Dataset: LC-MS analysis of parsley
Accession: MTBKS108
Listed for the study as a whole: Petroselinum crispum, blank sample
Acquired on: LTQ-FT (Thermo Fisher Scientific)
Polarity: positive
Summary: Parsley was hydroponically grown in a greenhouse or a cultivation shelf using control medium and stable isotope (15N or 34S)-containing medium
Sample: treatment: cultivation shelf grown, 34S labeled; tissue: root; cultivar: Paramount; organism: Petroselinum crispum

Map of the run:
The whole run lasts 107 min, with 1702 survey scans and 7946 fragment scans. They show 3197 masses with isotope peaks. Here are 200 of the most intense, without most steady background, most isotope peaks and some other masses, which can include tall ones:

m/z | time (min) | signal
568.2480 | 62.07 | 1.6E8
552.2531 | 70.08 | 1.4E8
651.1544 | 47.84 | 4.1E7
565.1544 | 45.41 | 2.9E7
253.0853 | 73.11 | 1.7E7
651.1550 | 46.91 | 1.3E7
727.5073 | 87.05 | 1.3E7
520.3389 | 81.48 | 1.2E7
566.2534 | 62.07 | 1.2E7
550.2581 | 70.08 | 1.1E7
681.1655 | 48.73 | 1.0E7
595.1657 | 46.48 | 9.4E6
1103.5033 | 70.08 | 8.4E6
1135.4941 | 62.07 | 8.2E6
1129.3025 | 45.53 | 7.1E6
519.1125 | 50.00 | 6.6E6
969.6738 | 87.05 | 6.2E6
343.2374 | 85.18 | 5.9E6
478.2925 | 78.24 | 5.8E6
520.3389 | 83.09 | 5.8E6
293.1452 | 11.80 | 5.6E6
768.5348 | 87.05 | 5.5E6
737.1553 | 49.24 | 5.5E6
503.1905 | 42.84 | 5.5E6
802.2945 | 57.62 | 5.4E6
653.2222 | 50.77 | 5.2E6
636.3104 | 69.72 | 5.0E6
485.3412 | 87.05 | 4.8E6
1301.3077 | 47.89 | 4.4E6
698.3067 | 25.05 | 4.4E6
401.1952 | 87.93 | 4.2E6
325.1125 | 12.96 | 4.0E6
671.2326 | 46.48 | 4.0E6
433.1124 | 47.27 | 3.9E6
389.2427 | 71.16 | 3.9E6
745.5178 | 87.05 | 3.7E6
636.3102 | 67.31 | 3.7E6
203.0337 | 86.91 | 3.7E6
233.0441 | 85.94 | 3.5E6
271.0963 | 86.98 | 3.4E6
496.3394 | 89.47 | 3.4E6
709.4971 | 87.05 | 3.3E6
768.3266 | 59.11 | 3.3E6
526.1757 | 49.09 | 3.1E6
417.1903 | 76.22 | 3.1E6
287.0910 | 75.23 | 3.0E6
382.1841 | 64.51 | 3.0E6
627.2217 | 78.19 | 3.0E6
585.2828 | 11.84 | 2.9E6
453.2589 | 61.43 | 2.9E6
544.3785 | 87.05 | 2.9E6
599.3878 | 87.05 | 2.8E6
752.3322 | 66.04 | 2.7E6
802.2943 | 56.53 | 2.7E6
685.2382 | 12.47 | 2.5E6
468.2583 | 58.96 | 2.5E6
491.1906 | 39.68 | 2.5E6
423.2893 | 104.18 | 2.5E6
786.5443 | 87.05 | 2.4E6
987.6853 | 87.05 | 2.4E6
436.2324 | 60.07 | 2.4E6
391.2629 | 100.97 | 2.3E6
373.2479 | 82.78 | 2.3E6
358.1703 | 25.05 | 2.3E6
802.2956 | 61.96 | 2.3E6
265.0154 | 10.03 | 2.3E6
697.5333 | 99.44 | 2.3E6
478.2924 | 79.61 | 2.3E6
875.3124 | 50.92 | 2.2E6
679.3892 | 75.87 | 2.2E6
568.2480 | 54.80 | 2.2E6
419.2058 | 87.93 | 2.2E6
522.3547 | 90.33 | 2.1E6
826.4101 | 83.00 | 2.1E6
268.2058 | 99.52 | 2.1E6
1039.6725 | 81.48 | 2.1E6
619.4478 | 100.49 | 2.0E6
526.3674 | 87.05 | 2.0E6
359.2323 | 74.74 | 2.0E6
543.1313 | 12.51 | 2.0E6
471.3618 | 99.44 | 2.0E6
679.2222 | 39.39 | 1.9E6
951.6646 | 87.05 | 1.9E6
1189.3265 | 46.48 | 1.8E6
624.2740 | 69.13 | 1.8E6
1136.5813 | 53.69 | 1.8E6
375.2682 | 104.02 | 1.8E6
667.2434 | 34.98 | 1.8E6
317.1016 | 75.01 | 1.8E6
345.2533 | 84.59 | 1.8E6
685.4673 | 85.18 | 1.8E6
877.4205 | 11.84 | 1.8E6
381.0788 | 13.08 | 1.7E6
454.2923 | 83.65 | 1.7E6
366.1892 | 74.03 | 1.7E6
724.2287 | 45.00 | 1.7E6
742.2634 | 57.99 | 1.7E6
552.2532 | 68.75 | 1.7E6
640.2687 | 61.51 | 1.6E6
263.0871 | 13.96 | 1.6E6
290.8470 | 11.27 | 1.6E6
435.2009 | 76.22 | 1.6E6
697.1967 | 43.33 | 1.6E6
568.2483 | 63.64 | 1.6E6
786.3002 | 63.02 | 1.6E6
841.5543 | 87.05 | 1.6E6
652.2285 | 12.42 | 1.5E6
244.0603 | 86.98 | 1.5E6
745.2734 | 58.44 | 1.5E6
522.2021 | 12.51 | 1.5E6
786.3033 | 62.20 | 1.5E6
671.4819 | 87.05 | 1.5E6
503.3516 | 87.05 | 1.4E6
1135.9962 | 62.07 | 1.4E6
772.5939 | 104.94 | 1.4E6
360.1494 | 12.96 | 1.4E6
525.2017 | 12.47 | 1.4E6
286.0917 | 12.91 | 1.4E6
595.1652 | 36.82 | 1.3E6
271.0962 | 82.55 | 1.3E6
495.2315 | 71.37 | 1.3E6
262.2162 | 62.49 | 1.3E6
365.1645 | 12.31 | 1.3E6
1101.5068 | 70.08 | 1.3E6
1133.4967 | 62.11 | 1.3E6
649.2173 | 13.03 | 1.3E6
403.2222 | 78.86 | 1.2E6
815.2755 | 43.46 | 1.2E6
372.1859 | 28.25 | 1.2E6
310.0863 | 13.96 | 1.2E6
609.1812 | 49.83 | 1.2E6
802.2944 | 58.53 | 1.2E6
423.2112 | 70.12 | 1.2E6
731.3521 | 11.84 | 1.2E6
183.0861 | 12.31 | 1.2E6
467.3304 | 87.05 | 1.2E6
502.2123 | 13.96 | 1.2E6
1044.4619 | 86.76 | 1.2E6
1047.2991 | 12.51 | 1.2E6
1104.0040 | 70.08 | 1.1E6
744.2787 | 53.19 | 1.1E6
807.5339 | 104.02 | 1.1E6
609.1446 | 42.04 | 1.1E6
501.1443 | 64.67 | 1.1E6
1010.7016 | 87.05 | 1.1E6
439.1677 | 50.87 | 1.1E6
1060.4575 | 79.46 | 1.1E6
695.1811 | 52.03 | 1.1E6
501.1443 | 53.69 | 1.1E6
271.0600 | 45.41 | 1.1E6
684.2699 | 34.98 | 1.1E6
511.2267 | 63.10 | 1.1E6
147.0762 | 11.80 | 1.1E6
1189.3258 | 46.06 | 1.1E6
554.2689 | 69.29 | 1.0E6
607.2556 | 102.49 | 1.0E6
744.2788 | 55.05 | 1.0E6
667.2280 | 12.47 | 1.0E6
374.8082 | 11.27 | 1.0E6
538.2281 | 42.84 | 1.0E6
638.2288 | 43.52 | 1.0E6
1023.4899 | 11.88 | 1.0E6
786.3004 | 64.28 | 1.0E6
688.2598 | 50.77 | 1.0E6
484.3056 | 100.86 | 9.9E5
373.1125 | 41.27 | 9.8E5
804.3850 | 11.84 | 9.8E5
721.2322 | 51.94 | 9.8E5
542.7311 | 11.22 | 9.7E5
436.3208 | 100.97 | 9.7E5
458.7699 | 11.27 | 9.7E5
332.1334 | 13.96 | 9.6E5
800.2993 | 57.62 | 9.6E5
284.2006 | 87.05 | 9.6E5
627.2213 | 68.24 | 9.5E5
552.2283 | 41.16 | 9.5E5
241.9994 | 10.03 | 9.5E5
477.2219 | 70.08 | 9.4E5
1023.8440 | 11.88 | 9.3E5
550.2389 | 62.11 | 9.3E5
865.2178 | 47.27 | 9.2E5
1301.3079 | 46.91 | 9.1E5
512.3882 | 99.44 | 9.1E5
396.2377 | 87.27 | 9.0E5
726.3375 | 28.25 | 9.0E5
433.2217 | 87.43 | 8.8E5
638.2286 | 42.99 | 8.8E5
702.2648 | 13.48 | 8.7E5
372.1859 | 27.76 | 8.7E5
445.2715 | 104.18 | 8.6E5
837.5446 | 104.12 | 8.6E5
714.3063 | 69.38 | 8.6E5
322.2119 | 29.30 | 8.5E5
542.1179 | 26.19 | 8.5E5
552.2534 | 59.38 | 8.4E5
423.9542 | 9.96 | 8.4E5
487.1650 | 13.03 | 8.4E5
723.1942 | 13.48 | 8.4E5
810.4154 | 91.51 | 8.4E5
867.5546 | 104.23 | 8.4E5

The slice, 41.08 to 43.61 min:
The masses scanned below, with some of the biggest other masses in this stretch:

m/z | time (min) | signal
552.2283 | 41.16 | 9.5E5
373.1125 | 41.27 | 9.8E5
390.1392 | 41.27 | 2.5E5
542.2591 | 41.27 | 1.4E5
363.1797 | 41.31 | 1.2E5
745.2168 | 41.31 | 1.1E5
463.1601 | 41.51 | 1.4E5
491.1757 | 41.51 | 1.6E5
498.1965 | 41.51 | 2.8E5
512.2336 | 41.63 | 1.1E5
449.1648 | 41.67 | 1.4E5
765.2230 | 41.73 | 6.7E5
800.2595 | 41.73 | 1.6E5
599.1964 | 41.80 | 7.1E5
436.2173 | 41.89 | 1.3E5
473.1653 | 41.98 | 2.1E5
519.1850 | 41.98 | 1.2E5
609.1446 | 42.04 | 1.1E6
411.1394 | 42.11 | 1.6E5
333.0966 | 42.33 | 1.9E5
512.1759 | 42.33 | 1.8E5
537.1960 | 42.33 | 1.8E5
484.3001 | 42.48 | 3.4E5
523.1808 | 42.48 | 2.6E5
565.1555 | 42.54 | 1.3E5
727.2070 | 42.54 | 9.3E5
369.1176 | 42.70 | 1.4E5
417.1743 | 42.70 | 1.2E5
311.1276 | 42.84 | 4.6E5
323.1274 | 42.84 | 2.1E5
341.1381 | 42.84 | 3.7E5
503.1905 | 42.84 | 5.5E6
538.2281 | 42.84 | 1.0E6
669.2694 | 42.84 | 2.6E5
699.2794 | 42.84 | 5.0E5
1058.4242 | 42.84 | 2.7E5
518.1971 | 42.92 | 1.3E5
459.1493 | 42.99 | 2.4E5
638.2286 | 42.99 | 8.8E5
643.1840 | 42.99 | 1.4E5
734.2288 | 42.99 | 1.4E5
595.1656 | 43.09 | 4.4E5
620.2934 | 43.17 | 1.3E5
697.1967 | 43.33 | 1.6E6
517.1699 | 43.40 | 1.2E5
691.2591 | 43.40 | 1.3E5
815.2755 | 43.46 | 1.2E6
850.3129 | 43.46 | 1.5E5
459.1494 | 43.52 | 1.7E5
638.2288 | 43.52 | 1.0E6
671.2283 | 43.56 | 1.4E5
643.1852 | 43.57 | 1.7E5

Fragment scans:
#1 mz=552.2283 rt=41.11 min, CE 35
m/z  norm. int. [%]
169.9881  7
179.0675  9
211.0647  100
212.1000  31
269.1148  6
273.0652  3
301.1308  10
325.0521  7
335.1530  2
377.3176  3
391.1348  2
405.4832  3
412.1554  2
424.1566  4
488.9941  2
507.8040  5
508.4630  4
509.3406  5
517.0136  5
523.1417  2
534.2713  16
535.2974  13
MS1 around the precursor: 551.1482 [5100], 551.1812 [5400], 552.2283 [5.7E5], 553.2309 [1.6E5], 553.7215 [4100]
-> Candidate ion formulas, none certain: C20H40N3NaO11P+ 0.27.

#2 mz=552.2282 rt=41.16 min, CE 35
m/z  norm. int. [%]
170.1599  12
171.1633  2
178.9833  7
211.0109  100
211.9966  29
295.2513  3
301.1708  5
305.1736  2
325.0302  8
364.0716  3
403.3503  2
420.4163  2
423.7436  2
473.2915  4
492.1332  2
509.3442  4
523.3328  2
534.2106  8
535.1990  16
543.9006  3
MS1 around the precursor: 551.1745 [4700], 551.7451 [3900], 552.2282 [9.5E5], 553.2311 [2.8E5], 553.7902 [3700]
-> Candidate ion formulas, none certain: C20H40N3NaO11P+ 0.47.

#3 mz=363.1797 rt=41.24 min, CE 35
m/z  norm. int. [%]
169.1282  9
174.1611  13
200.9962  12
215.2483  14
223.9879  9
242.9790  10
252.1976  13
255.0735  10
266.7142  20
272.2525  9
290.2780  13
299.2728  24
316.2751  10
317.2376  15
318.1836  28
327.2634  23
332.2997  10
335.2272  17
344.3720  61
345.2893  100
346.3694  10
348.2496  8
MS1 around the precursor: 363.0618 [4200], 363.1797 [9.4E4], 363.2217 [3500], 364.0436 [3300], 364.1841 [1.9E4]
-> Ion formula probably C20H27O6+. Much of the strong signal is not assigned to this ion.

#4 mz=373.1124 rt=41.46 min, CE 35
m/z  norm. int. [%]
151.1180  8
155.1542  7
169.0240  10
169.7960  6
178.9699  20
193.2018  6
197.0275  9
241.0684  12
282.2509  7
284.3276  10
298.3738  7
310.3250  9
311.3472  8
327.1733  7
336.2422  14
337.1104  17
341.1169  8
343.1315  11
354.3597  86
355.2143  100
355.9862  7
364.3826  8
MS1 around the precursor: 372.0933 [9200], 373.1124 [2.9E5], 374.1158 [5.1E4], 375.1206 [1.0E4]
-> Fragments with one fitting formula: 169.0240 C6H5N2O4+, 155.1542 C9H19N2+.

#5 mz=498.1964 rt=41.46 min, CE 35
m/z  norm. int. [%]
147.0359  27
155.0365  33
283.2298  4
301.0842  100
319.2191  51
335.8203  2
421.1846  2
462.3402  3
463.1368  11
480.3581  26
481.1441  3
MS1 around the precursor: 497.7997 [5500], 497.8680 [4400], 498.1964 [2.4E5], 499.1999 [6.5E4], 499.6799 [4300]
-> Not annotated.

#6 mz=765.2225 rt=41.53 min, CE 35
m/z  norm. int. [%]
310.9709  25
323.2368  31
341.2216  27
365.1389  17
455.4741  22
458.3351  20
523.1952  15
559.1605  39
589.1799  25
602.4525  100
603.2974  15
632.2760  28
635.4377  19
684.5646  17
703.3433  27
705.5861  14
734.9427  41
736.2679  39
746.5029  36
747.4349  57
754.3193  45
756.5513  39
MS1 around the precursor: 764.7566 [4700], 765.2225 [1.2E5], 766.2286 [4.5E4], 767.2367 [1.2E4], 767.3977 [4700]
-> Ion formula probably C33H42NaO19+. This scan alone may not settle the call. Much of the strong signal is not assigned to this ion.

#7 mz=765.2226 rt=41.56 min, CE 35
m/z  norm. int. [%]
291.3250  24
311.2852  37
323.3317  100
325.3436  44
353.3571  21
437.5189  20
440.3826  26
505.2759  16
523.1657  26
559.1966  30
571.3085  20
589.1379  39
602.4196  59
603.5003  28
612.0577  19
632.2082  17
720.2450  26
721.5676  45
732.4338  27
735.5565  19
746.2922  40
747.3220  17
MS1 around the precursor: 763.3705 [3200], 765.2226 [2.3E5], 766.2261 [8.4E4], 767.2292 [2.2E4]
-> Ion formula probably C33H42NaO19+. This scan alone may not settle the call. Much of the strong signal is not assigned to this ion.

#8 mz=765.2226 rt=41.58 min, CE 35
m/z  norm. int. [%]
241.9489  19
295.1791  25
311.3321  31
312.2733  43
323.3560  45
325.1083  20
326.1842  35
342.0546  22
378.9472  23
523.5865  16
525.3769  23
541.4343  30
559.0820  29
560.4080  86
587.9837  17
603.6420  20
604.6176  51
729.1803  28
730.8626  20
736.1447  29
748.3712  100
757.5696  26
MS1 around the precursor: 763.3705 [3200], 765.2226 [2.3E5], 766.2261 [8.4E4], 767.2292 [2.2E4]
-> Ion formula probably C33H42NaO19+. This scan alone may not settle the call. Much of the strong signal is not assigned to this ion.

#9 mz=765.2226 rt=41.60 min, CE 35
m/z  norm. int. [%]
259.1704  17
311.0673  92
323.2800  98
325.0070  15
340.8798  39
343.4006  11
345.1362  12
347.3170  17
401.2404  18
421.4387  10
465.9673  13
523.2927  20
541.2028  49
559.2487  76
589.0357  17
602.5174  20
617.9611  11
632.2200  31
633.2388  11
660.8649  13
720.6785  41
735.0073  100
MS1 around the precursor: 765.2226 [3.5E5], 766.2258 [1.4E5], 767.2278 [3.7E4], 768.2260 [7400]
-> Ion formula probably C33H42NaO19+. This scan alone may not settle the call. Much of the strong signal is not assigned to this ion.

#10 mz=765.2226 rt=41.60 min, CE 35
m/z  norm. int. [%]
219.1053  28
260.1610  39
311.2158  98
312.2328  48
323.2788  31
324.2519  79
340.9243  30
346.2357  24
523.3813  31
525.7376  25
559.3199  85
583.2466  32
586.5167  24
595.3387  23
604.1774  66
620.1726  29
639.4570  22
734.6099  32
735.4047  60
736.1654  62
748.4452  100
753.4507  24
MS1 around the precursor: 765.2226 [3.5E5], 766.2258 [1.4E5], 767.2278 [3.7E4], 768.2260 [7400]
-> Ion formula probably C33H42NaO19+. This scan alone may not settle the call. Much of the strong signal is not assigned to this ion.

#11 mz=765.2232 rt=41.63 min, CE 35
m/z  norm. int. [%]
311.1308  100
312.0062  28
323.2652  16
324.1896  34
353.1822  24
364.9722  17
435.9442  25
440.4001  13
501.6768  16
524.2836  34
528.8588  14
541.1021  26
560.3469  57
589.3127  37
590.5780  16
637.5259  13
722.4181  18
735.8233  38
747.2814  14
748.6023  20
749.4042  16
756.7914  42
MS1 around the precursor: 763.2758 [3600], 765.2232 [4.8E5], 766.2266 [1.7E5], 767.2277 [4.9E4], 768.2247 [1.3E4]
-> Ion formula probably C33H42NaO19+. This scan alone may not settle the call. Much of the strong signal is not assigned to this ion.

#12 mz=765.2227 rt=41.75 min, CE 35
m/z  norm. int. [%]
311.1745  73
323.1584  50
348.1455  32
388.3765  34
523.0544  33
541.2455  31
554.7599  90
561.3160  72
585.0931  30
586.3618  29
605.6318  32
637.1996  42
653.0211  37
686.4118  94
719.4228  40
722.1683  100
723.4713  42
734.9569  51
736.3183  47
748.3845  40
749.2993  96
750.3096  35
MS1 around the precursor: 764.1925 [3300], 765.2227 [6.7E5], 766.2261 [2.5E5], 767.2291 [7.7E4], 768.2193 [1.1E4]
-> Ion formula probably C33H42NaO19+. This scan alone may not settle the call. Much of the strong signal is not assigned to this ion.

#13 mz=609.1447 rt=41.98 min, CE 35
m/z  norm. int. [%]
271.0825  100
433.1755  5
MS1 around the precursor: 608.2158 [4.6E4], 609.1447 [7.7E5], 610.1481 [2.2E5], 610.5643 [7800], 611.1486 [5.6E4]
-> Ion formula probably C27H29O16+. This scan alone may not settle the call.
Ranked candidates for C27H28O16 [M+H]+: O=C(O)C1OC(Oc2cc3oc(-c4ccccc4)cc(=O)c3c(O)c2OC2OC(CO)C(O)C(O)C2O)C(O)C(O)C1O, p=13%; Apigenin 7-glucuronosyl-glucoside, O=C(O)C1OC(OCC2OC(Oc3cc(O)c4c(=O)cc(-c5ccc(O)cc5)oc4c3)C(O)C(O)C2O)C(O)C(O)C1O, p=7%; O=C(OC1OC(CO)C(O)C(O)C1O)C1OC(Oc2cc(O)c3c(=O)cc(-c4ccc(O)cc4)oc3c2)C(O)C(O)C1O, p=3%; none of these, p=77%
Peak formulas, by exact mass: 271.0825 C12H15O7+

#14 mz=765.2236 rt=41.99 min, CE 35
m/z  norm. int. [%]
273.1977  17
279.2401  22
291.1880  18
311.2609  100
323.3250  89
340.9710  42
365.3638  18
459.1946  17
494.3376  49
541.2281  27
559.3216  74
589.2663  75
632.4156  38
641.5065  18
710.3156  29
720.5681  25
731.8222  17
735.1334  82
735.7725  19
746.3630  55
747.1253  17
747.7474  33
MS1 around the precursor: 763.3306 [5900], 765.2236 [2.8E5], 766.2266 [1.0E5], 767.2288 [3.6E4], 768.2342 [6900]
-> Ion formula probably C33H42NaO19+. This scan alone may not settle the call. Much of the strong signal is not assigned to this ion.

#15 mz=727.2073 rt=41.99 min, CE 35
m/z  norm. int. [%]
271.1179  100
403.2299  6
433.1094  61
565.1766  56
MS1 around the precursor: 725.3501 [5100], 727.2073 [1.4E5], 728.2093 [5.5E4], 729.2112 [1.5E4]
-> Ion formula probably C32H39O19+.
Peak formulas, by exact mass: 271.1179 C13H19O6+; 565.1766 C23H33O16+

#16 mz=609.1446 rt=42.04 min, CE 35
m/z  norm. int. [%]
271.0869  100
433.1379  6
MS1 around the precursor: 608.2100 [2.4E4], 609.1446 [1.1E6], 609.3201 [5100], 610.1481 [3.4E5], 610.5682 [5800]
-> Ion formula probably C27H29O16+. This scan alone may not settle the call. Much of the strong signal is not assigned to this ion.

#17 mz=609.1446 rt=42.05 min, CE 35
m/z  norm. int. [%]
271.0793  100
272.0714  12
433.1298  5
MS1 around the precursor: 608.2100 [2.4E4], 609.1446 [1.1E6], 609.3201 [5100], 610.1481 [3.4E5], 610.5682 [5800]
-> Ion formula probably C27H29O16+. This scan alone may not settle the call.

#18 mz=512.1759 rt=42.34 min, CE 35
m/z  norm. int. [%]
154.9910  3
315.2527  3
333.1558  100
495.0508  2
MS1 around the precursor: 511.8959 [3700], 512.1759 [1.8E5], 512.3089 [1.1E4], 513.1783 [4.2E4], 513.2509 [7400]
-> Candidate ion formulas, none certain: C19H36N3O7P2S+ 0.36.

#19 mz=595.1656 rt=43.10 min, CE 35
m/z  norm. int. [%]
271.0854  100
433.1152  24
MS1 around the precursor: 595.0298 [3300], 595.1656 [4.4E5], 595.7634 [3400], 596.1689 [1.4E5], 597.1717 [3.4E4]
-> Ion formula probably C27H31O15+. This scan alone may not settle the call. Much of the strong signal is not assigned to this ion.

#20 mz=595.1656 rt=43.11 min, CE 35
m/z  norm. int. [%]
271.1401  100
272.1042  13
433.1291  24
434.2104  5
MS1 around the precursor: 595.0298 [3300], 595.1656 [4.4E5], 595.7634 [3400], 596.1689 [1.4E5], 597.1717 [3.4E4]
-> Ion formula probably C27H31O15+.

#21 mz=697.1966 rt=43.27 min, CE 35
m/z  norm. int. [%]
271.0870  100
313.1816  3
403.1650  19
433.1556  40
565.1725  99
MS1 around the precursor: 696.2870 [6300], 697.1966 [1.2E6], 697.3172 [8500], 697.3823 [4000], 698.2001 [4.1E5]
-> Level 4: C23H43N2O18P2+.
Peak formulas, by exact mass: 403.1650 C15H33O8P2+

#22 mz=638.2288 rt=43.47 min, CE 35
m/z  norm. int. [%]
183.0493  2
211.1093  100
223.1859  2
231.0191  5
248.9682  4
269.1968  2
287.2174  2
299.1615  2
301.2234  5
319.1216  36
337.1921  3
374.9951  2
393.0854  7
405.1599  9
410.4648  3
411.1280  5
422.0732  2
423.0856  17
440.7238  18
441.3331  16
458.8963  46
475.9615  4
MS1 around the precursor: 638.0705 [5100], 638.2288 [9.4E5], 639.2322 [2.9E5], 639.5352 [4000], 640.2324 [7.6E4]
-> Ion formula probably C26H40NO17+. This scan alone may not settle the call. Much of the strong signal is not assigned to this ion.

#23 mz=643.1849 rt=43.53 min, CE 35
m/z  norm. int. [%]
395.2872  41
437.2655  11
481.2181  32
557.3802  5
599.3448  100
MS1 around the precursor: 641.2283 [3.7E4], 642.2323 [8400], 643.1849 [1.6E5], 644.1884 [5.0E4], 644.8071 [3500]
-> Ion formula probably C26H36NaO17+. Another ion of the same compound would help confirm this. Much of the strong signal is not assigned to this ion.

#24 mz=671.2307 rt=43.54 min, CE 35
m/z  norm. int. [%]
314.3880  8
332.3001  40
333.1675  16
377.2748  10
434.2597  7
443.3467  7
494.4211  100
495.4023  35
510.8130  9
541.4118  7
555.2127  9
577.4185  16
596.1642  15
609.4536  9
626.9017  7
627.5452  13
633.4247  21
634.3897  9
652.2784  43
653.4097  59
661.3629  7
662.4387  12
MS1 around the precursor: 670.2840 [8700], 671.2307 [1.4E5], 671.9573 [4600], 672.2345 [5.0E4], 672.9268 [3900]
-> Ion formula probably C32H40NaO14+. Much of the strong signal is not assigned to this ion.

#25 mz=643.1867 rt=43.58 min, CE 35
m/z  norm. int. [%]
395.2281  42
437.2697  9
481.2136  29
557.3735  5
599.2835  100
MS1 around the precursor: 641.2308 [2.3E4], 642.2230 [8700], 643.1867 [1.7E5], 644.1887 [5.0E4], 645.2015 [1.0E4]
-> Ion formula probably C26H36NaO17+. Another ion of the same compound would help confirm this. Much of the strong signal is not assigned to this ion.

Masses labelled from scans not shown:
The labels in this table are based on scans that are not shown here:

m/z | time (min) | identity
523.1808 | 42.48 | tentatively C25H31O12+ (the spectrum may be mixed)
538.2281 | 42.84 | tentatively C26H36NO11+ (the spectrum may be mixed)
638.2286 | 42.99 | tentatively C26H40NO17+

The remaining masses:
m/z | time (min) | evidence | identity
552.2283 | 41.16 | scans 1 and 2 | unknown
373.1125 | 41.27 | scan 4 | unknown
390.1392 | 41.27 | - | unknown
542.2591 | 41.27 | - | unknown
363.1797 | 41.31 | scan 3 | tentatively C20H27O6+ (the spectrum may be mixed)
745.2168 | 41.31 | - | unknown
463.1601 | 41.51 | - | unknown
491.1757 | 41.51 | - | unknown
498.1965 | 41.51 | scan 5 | unknown
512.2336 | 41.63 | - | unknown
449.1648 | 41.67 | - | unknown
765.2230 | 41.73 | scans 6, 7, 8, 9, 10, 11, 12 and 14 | tentatively C33H42NaO19+ (the spectrum may be mixed)
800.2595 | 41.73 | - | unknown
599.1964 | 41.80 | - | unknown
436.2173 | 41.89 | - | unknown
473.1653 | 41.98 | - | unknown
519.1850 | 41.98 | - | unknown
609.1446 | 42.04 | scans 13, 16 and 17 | tentatively C27H29O16+
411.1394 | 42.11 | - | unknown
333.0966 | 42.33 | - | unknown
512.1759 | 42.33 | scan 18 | unknown
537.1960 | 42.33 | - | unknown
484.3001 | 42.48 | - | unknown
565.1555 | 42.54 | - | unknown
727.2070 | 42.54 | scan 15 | tentatively C32H39O19+
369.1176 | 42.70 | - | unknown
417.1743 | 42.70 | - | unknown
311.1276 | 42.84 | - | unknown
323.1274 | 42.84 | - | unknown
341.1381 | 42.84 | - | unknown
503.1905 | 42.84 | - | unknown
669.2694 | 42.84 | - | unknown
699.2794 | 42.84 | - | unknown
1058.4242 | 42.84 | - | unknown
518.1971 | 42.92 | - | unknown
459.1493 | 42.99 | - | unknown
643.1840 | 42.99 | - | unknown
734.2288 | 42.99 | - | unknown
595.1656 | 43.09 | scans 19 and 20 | tentatively C27H31O15+ (the spectrum may be mixed)
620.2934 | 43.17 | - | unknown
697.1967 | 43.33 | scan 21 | C23H43N2O18P2+
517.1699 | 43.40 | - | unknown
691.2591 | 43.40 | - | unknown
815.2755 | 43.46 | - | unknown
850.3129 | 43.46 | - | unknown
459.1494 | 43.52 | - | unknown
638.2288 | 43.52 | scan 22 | tentatively C26H40NO17+ (the spectrum may be mixed)
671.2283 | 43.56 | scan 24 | tentatively C32H40NaO14+ (the spectrum may be mixed)
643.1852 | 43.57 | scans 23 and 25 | tentatively C26H36NaO17+ (the spectrum may be mixed)